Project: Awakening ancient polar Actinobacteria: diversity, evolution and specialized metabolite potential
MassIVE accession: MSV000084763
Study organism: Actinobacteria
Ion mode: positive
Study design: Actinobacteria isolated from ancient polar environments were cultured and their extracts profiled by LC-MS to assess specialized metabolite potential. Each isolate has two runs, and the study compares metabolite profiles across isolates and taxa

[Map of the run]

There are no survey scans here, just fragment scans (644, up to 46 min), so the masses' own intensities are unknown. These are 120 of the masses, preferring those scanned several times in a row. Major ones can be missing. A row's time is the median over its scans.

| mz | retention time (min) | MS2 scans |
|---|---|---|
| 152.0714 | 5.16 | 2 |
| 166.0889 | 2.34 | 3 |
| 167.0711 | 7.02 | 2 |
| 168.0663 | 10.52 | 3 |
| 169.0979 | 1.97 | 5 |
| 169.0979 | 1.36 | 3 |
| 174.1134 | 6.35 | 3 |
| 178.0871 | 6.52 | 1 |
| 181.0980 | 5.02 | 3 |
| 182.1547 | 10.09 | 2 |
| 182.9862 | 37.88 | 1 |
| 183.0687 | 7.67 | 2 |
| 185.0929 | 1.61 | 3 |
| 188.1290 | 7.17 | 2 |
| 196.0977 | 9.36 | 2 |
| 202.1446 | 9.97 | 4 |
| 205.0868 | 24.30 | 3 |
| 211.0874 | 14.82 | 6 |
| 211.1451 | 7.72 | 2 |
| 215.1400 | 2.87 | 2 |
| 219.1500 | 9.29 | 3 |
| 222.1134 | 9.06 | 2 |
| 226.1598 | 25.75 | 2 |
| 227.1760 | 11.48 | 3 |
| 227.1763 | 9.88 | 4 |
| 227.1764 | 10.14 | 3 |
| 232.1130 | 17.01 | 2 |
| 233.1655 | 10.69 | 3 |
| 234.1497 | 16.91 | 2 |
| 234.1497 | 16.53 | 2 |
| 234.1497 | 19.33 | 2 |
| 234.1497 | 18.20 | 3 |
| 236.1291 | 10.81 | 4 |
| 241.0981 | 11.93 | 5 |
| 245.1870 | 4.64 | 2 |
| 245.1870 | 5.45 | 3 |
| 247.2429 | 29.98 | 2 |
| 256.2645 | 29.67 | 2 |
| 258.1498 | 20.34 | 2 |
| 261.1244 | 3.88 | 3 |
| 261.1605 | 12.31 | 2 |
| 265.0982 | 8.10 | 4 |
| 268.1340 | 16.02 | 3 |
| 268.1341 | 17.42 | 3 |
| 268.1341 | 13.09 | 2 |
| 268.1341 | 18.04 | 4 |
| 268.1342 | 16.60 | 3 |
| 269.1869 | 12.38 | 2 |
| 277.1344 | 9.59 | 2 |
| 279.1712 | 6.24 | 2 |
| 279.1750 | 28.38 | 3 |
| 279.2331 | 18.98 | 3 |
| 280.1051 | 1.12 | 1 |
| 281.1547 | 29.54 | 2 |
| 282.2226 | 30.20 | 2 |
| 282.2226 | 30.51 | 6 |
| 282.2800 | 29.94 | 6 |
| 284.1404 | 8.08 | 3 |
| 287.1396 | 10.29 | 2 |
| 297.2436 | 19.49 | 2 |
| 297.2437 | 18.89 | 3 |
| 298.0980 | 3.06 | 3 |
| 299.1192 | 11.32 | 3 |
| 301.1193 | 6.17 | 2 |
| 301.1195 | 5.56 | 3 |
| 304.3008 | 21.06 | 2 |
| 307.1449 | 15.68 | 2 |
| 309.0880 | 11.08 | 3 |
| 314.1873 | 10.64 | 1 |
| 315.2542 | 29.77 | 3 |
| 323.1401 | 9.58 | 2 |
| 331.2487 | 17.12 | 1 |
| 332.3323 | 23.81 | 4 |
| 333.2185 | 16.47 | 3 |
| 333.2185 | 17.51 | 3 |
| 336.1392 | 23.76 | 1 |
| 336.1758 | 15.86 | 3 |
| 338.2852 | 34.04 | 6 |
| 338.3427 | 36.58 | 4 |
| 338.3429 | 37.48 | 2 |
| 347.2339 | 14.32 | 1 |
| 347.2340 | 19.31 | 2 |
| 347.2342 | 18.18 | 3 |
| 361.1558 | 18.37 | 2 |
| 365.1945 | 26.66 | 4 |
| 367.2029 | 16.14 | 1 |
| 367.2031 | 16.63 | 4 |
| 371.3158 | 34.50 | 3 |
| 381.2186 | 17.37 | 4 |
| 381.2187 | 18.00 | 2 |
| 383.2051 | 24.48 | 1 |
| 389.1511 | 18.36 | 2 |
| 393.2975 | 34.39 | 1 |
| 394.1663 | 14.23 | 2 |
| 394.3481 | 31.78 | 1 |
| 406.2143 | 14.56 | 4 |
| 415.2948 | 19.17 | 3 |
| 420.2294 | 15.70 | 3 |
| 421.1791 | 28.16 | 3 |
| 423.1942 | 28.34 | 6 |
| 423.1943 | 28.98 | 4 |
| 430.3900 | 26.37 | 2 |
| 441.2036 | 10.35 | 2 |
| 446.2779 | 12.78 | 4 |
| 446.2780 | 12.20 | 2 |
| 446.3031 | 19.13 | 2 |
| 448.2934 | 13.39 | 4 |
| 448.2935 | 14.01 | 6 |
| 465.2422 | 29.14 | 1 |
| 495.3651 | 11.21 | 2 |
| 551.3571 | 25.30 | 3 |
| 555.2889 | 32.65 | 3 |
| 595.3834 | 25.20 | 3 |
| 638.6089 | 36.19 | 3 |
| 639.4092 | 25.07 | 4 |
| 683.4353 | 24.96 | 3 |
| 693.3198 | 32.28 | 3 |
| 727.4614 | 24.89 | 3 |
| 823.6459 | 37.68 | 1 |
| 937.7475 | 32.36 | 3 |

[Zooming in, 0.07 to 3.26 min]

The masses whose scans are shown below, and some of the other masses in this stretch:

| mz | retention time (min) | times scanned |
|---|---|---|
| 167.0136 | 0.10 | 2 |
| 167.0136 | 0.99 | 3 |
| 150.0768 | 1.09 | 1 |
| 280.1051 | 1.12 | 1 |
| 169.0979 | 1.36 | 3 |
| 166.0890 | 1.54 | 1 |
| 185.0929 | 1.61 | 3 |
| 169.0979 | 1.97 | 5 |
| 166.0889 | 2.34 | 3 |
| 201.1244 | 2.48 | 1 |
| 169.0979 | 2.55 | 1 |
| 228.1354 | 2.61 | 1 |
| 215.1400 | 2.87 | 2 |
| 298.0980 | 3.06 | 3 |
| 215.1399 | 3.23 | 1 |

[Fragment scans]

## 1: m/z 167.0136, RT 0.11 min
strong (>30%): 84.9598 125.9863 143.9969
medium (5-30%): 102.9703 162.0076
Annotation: Reads as inorganic or metal-containing ion.

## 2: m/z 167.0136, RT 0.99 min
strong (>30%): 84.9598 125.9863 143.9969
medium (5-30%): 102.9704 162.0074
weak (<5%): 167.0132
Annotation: Reads as inorganic or metal-containing ion.

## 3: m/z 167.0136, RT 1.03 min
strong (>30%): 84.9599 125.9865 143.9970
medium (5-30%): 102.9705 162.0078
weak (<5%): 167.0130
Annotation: Reads as inorganic or metal-containing ion.

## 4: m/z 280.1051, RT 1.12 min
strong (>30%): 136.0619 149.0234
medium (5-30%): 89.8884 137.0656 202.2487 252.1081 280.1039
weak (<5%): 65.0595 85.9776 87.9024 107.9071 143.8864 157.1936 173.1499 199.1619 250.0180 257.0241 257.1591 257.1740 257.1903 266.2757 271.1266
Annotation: The ion is C11H14N5O4+. This scan alone may not settle the call.
Peak formulas, by exact mass: 280.1039 = precursor; 149.0234 = C8H5O3+; 136.0619 = C5H6N5+

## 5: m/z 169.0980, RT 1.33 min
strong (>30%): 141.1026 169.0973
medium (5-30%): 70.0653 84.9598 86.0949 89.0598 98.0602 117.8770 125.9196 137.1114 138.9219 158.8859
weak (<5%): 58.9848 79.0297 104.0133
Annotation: C8H13N2O2+; most likely C8H12N2O2 as [M+H]+. No structure assigned.
Candidates for C8H12N2O2 [M+H]+, with the chance of each: Cyclo(-Ala-Pro), CC1N=C(O)C2CCCN2C1=O: 46%; O=CN1CCN2C(=O)CCC2C1: 6%; not listed: 48%
Peak formulas, by exact mass: 169.0973 = precursor; 141.1026 = C7H13N2O+ (CO lost); 98.0602 = C5H8NO+ (C3H5NO lost); 79.0297 = C4H3N2+ (C4H10O2 lost); 70.0653 = C4H8N+ (C4H5NO2 lost)

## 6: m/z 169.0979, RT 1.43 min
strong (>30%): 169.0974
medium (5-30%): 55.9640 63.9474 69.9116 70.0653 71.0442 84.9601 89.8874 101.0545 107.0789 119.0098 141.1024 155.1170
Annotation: C8H13N2O2+; most likely C8H12N2O2 as [M+H]+. No structure assigned.

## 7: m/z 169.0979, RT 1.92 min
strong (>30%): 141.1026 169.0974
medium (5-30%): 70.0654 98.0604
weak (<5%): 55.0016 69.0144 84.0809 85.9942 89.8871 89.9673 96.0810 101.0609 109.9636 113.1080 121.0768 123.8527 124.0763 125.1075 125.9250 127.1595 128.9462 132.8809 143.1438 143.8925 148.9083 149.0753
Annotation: Tentatively Cyclo(-Ala-Pro), CC1N=C(O)C2CCCN2C1=O (C8H12N2O2, [M+H]+). Likely class: Carboxylic acids and derivatives.
Candidates for C8H12N2O2 [M+H]+, with the chance of each: Cyclo(-Ala-Pro), CC1N=C(O)C2CCCN2C1=O: 67%; CC1C(=O)NC(=O)C2CCCN12: 3%; not listed: 30%
Peak formulas, by exact mass: 169.0974 = precursor; 141.1026 = C7H13N2O+ (CO lost); 125.1075 = C7H13N2+ (CO2 lost); 124.0763 = C7H10NO+ (CH3NO lost); 121.0768 = C7H9N2+ (CH4O2 lost); 98.0604 = C5H8NO+ (C3H5NO lost); 96.0810 = C6H10N+ (C2H3NO2 lost); 70.0654 = C4H8N+ (C4H5NO2 lost)

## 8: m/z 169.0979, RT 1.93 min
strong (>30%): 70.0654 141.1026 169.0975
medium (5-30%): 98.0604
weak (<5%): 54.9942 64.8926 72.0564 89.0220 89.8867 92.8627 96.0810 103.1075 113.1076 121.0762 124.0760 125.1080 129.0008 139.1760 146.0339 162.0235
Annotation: Tentatively Cyclo(-Ala-Pro), CC1N=C(O)C2CCCN2C1=O (C8H12N2O2, [M+H]+). Likely class: Carboxylic acids and derivatives.
Candidates for C8H12N2O2 [M+H]+, with the chance of each: Cyclo(-Ala-Pro), CC1N=C(O)C2CCCN2C1=O: 68%; CC1C(=O)NC(=O)C2CCCN12: 3%; not listed: 29%
Peak formulas, by exact mass: 169.0975 = precursor; 141.1026 = C7H13N2O+ (CO lost); 125.1080 = C7H13N2+ (CO2 lost); 124.0760 = C7H10NO+ (CH3NO lost); 121.0762 = C7H9N2+ (CH4O2 lost); 113.1076 = C6H13N2+ (C2O2 lost); 98.0604 = C5H8NO+ (C3H5NO lost); 96.0810 = C6H10N+ (C2H3NO2 lost); 70.0654 = C4H8N+ (C4H5NO2 lost)

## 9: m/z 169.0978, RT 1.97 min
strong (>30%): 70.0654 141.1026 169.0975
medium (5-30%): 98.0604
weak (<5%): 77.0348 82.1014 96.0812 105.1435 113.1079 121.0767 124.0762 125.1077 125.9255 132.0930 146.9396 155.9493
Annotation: Tentatively Cyclo(-Ala-Pro), CC1N=C(O)C2CCCN2C1=O (C8H12N2O2, [M+H]+). Likely class: Carboxylic acids and derivatives.
Candidates for C8H12N2O2 [M+H]+, with the chance of each: Cyclo(-Ala-Pro), CC1N=C(O)C2CCCN2C1=O: 68%; CC1C(=O)NC(=O)C2CCCN12: 3%; not listed: 29%
Peak formulas, by exact mass: 169.0975 = precursor; 141.1026 = C7H13N2O+ (CO lost); 125.1077 = C7H13N2+ (CO2 lost); 124.0762 = C7H10NO+ (CH3NO lost); 98.0604 = C5H8NO+ (C3H5NO lost); 96.0812 = C6H10N+ (C2H3NO2 lost); 70.0654 = C4H8N+ (C4H5NO2 lost)

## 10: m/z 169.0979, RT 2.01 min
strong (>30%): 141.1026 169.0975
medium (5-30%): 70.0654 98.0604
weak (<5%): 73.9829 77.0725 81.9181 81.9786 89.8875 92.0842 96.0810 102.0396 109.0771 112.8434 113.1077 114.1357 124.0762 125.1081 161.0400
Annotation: Tentatively Cyclo(-Ala-Pro), CC1N=C(O)C2CCCN2C1=O (C8H12N2O2, [M+H]+). Likely class: Carboxylic acids and derivatives.
Candidates for C8H12N2O2 [M+H]+, with the chance of each: Cyclo(-Ala-Pro), CC1N=C(O)C2CCCN2C1=O: 67%; CC1C(=O)NC(=O)C2CCCN12: 3%; not listed: 30%
Peak formulas, by exact mass: 169.0975 = precursor; 141.1026 = C7H13N2O+ (CO lost); 125.1081 = C7H13N2+ (CO2 lost); 124.0762 = C7H10NO+ (CH3NO lost); 113.1077 = C6H13N2+ (C2O2 lost); 109.0771 = C6H9N2+ (C2H4O2 lost); 98.0604 = C5H8NO+ (C3H5NO lost); 96.0810 = C6H10N+ (C2H3NO2 lost); 70.0654 = C4H8N+ (C4H5NO2 lost)

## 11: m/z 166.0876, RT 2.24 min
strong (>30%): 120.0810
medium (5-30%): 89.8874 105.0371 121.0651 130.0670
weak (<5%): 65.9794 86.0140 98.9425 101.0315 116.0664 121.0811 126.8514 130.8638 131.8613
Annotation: Tentatively Phenylalanine, NC(Cc1ccccc1)C(=O)O (C9H11NO2, [M+H]+). This scan alone may not settle the call.
Candidates for C9H11NO2 [M+H]+, with the chance of each: Phenylalanine, NC(Cc1ccccc1)C(=O)O: 53%; not listed: 47%
Peak formulas, by exact mass: 121.0651 = C8H9O+ (CH3NO lost); 120.0810 = C8H10N+ (CH2O2 lost)

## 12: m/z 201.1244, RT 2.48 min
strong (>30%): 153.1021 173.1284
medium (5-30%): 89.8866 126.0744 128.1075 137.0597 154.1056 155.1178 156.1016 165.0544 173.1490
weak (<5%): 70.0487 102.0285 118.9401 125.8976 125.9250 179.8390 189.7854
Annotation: The ion is C9H17N2O3+. Likely class: Carboxylic acids and derivatives.
Candidates for C9H16N2O3 [M+H]+, with the chance of each: CC(C)CC1N=C(O)C(CO)N=C1O: 13%; Cyclo-(Ile-Ser), CCC(C)C1NC(=O)C(CO)NC1=O: 8%; 3-[(1R)-1-hydroxyethyl]-6-propan-2-ylpiperazine-2,5-dione, CC(C)C1NC(=O)C(C(C)O)NC1=O: 4%; not listed: 75%
Peak formulas, by exact mass: 173.1284 = C8H17N2O2+ (CO lost); 156.1016 = C8H14NO2+ (CH3NO lost); 155.1178 = C8H15N2O+ (CH2O2 lost); 153.1021 = C8H13N2O+ (CH4O2 lost); 137.0597 = C8H9O2+; 128.1075 = C7H14NO+ (C2H3NO2 lost)

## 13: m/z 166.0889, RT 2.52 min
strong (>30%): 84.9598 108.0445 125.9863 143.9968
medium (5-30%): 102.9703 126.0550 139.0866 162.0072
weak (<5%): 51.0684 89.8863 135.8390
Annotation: Not annotated.

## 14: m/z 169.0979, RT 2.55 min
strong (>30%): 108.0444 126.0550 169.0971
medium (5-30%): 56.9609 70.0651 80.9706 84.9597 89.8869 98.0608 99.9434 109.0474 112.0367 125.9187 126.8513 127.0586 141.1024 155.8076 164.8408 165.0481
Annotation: C8H13N2O2+; most likely C8H12N2O2 as [M+H]+. No structure assigned. This scan alone may not settle the call.
Candidates for C8H12N2O2 [M+H]+, with the chance of each: Cyclo(-Ala-Pro), CC1N=C(O)C2CCCN2C1=O: 25%; not listed: 75%
Peak formulas, by exact mass: 169.0971 = precursor; 141.1024 = C7H13N2O+ (CO lost); 126.0550 = C6H8NO2+ (C2H5N lost); 108.0444 = C6H6NO+ (C2H7NO lost); 98.0608 = C5H8NO+ (C3H5NO lost); 70.0651 = C4H8N+ (C4H5NO2 lost)

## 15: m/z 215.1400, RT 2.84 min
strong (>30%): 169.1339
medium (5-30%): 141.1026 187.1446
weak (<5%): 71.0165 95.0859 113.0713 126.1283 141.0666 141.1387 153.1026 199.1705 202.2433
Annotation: Ion formula probably C10H19N2O3+.
Candidates for C10H18N2O3 [M+H]+, with the chance of each: Dethiobiotin, CC1NC(=O)NC1CCCCCC(=O)O: 8%; 3-butan-2-yl-6-(1-hydroxyethyl)piperazine-2,5-dione, CCC(C)C1NC(=O)C(C(C)O)NC1=O (in silico): 6%; CC(C)CC1NC(=O)C(C(C)O)NC1=O: 4%; not listed: 82%
Peak formulas, by exact mass: 187.1446 = C9H19N2O2+ (CO lost); 169.1339 = C9H17N2O+ (CH2O2 lost); 153.1026 = C8H13N2O+ (C2H6O2 lost); 141.1387 = C8H17N2+ (C2H2O3 lost); 141.1026 = C7H13N2O+ (C3H6O2 lost); 95.0859 = C7H11+

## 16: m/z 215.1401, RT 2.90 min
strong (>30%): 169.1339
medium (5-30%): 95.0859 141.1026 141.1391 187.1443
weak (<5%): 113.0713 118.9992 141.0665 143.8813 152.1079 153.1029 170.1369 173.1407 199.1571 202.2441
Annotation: Ion formula probably C10H19N2O3+.
Candidates for C10H18N2O3 [M+H]+, with the chance of each: Dethiobiotin, CC1NC(=O)NC1CCCCCC(=O)O: 8%; 3-butan-2-yl-6-(1-hydroxyethyl)piperazine-2,5-dione, CCC(C)C1NC(=O)C(C(C)O)NC1=O (in silico): 6%; CC(C)CC1NC(=O)C(C(C)O)NC1=O: 4%; not listed: 82%
Peak formulas, by exact mass: 187.1443 = C9H19N2O2+ (CO lost); 169.1339 = C9H17N2O+ (CH2O2 lost); 153.1029 = C8H13N2O+ (C2H6O2 lost); 141.1391 = C8H17N2+ (C2H2O3 lost); 141.1026 = C7H13N2O+ (C3H6O2 lost); 95.0859 = C7H11+

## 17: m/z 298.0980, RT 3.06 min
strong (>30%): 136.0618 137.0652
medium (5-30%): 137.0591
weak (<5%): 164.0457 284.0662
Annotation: [M+H]+ of C11H15N5O3S, probably 5'-methylthioadenosine, CSCC1OC(n2cnc3c(N)ncnc32)C(O)C1O. Likely class: 5'-deoxyribonucleosides.
Candidates for C11H15N5O3S [M+H]+, with the chance of each: 5'-methylthioadenosine, CSCC1OC(n2cnc3c(N)ncnc32)C(O)C1O: 90%; not listed: 10%
Peak formulas, by exact mass: 136.0618 = C5H6N5+ protonated adenine

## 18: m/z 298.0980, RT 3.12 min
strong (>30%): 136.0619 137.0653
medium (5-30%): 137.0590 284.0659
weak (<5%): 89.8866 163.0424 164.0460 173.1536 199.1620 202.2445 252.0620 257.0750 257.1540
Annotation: [M+H]+ of C11H15N5O3S, probably 5'-methylthioadenosine, CSCC1OC(n2cnc3c(N)ncnc32)C(O)C1O. This scan alone may not settle the call.
Candidates for C11H15N5O3S [M+H]+, with the chance of each: 5'-methylthioadenosine, CSCC1OC(n2cnc3c(N)ncnc32)C(O)C1O: 89%; not listed: 11%
Peak formulas, by exact mass: 136.0619 = C5H6N5+ protonated adenine

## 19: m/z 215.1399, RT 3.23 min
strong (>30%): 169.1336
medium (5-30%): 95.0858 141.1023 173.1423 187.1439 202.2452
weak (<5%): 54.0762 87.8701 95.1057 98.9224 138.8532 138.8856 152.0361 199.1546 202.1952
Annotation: Ion formula probably C10H19N2O3+. The call may need more than this one scan.
Candidates for C10H18N2O3 [M+H]+, with the chance of each: CC(C)CC1NC(=O)C(C(C)O)NC1=O: 12%; 3-butan-2-yl-6-(1-hydroxyethyl)piperazine-2,5-dione, CCC(C)C1NC(=O)C(C(C)O)NC1=O (in silico): 3%; not listed: 85%
Peak formulas, by exact mass: 187.1439 = C9H19N2O2+ (CO lost); 169.1336 = C9H17N2O+ (CH2O2 lost); 141.1023 = C7H13N2O+ (C3H6O2 lost); 95.0858 = C7H11+

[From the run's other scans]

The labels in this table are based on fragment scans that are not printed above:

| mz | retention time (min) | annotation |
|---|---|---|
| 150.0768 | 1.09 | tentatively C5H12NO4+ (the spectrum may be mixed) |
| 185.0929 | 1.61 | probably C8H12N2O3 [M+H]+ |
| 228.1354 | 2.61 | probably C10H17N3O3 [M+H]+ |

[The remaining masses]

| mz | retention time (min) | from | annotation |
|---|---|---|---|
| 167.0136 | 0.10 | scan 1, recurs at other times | probably an inorganic or metal-containing ion (perhaps background, or a peak's tail) |
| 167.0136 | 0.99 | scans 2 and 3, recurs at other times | probably an inorganic or metal-containing ion (perhaps background, or a peak's tail) |
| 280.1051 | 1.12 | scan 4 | probably C11H14N5O4+ |
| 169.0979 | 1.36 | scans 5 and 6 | probably C8H12N2O2 [M+H]+ |
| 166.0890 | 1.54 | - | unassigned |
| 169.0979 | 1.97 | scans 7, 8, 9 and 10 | tentatively Cyclo(-Ala-Pro), C8H12N2O2 [M+H]+ |
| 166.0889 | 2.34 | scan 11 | tentatively Phenylalanine, C9H11NO2 [M+H]+ |
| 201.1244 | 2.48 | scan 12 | C9H17N2O3+ |
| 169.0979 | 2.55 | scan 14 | probably C8H12N2O2 [M+H]+ |
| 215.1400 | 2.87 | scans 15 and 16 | tentatively C10H19N2O3+ |
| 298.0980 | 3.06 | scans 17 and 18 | likely 5'-methylthioadenosine, C11H15N5O3S [M+H]+ |
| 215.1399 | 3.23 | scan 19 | tentatively C10H19N2O3+ |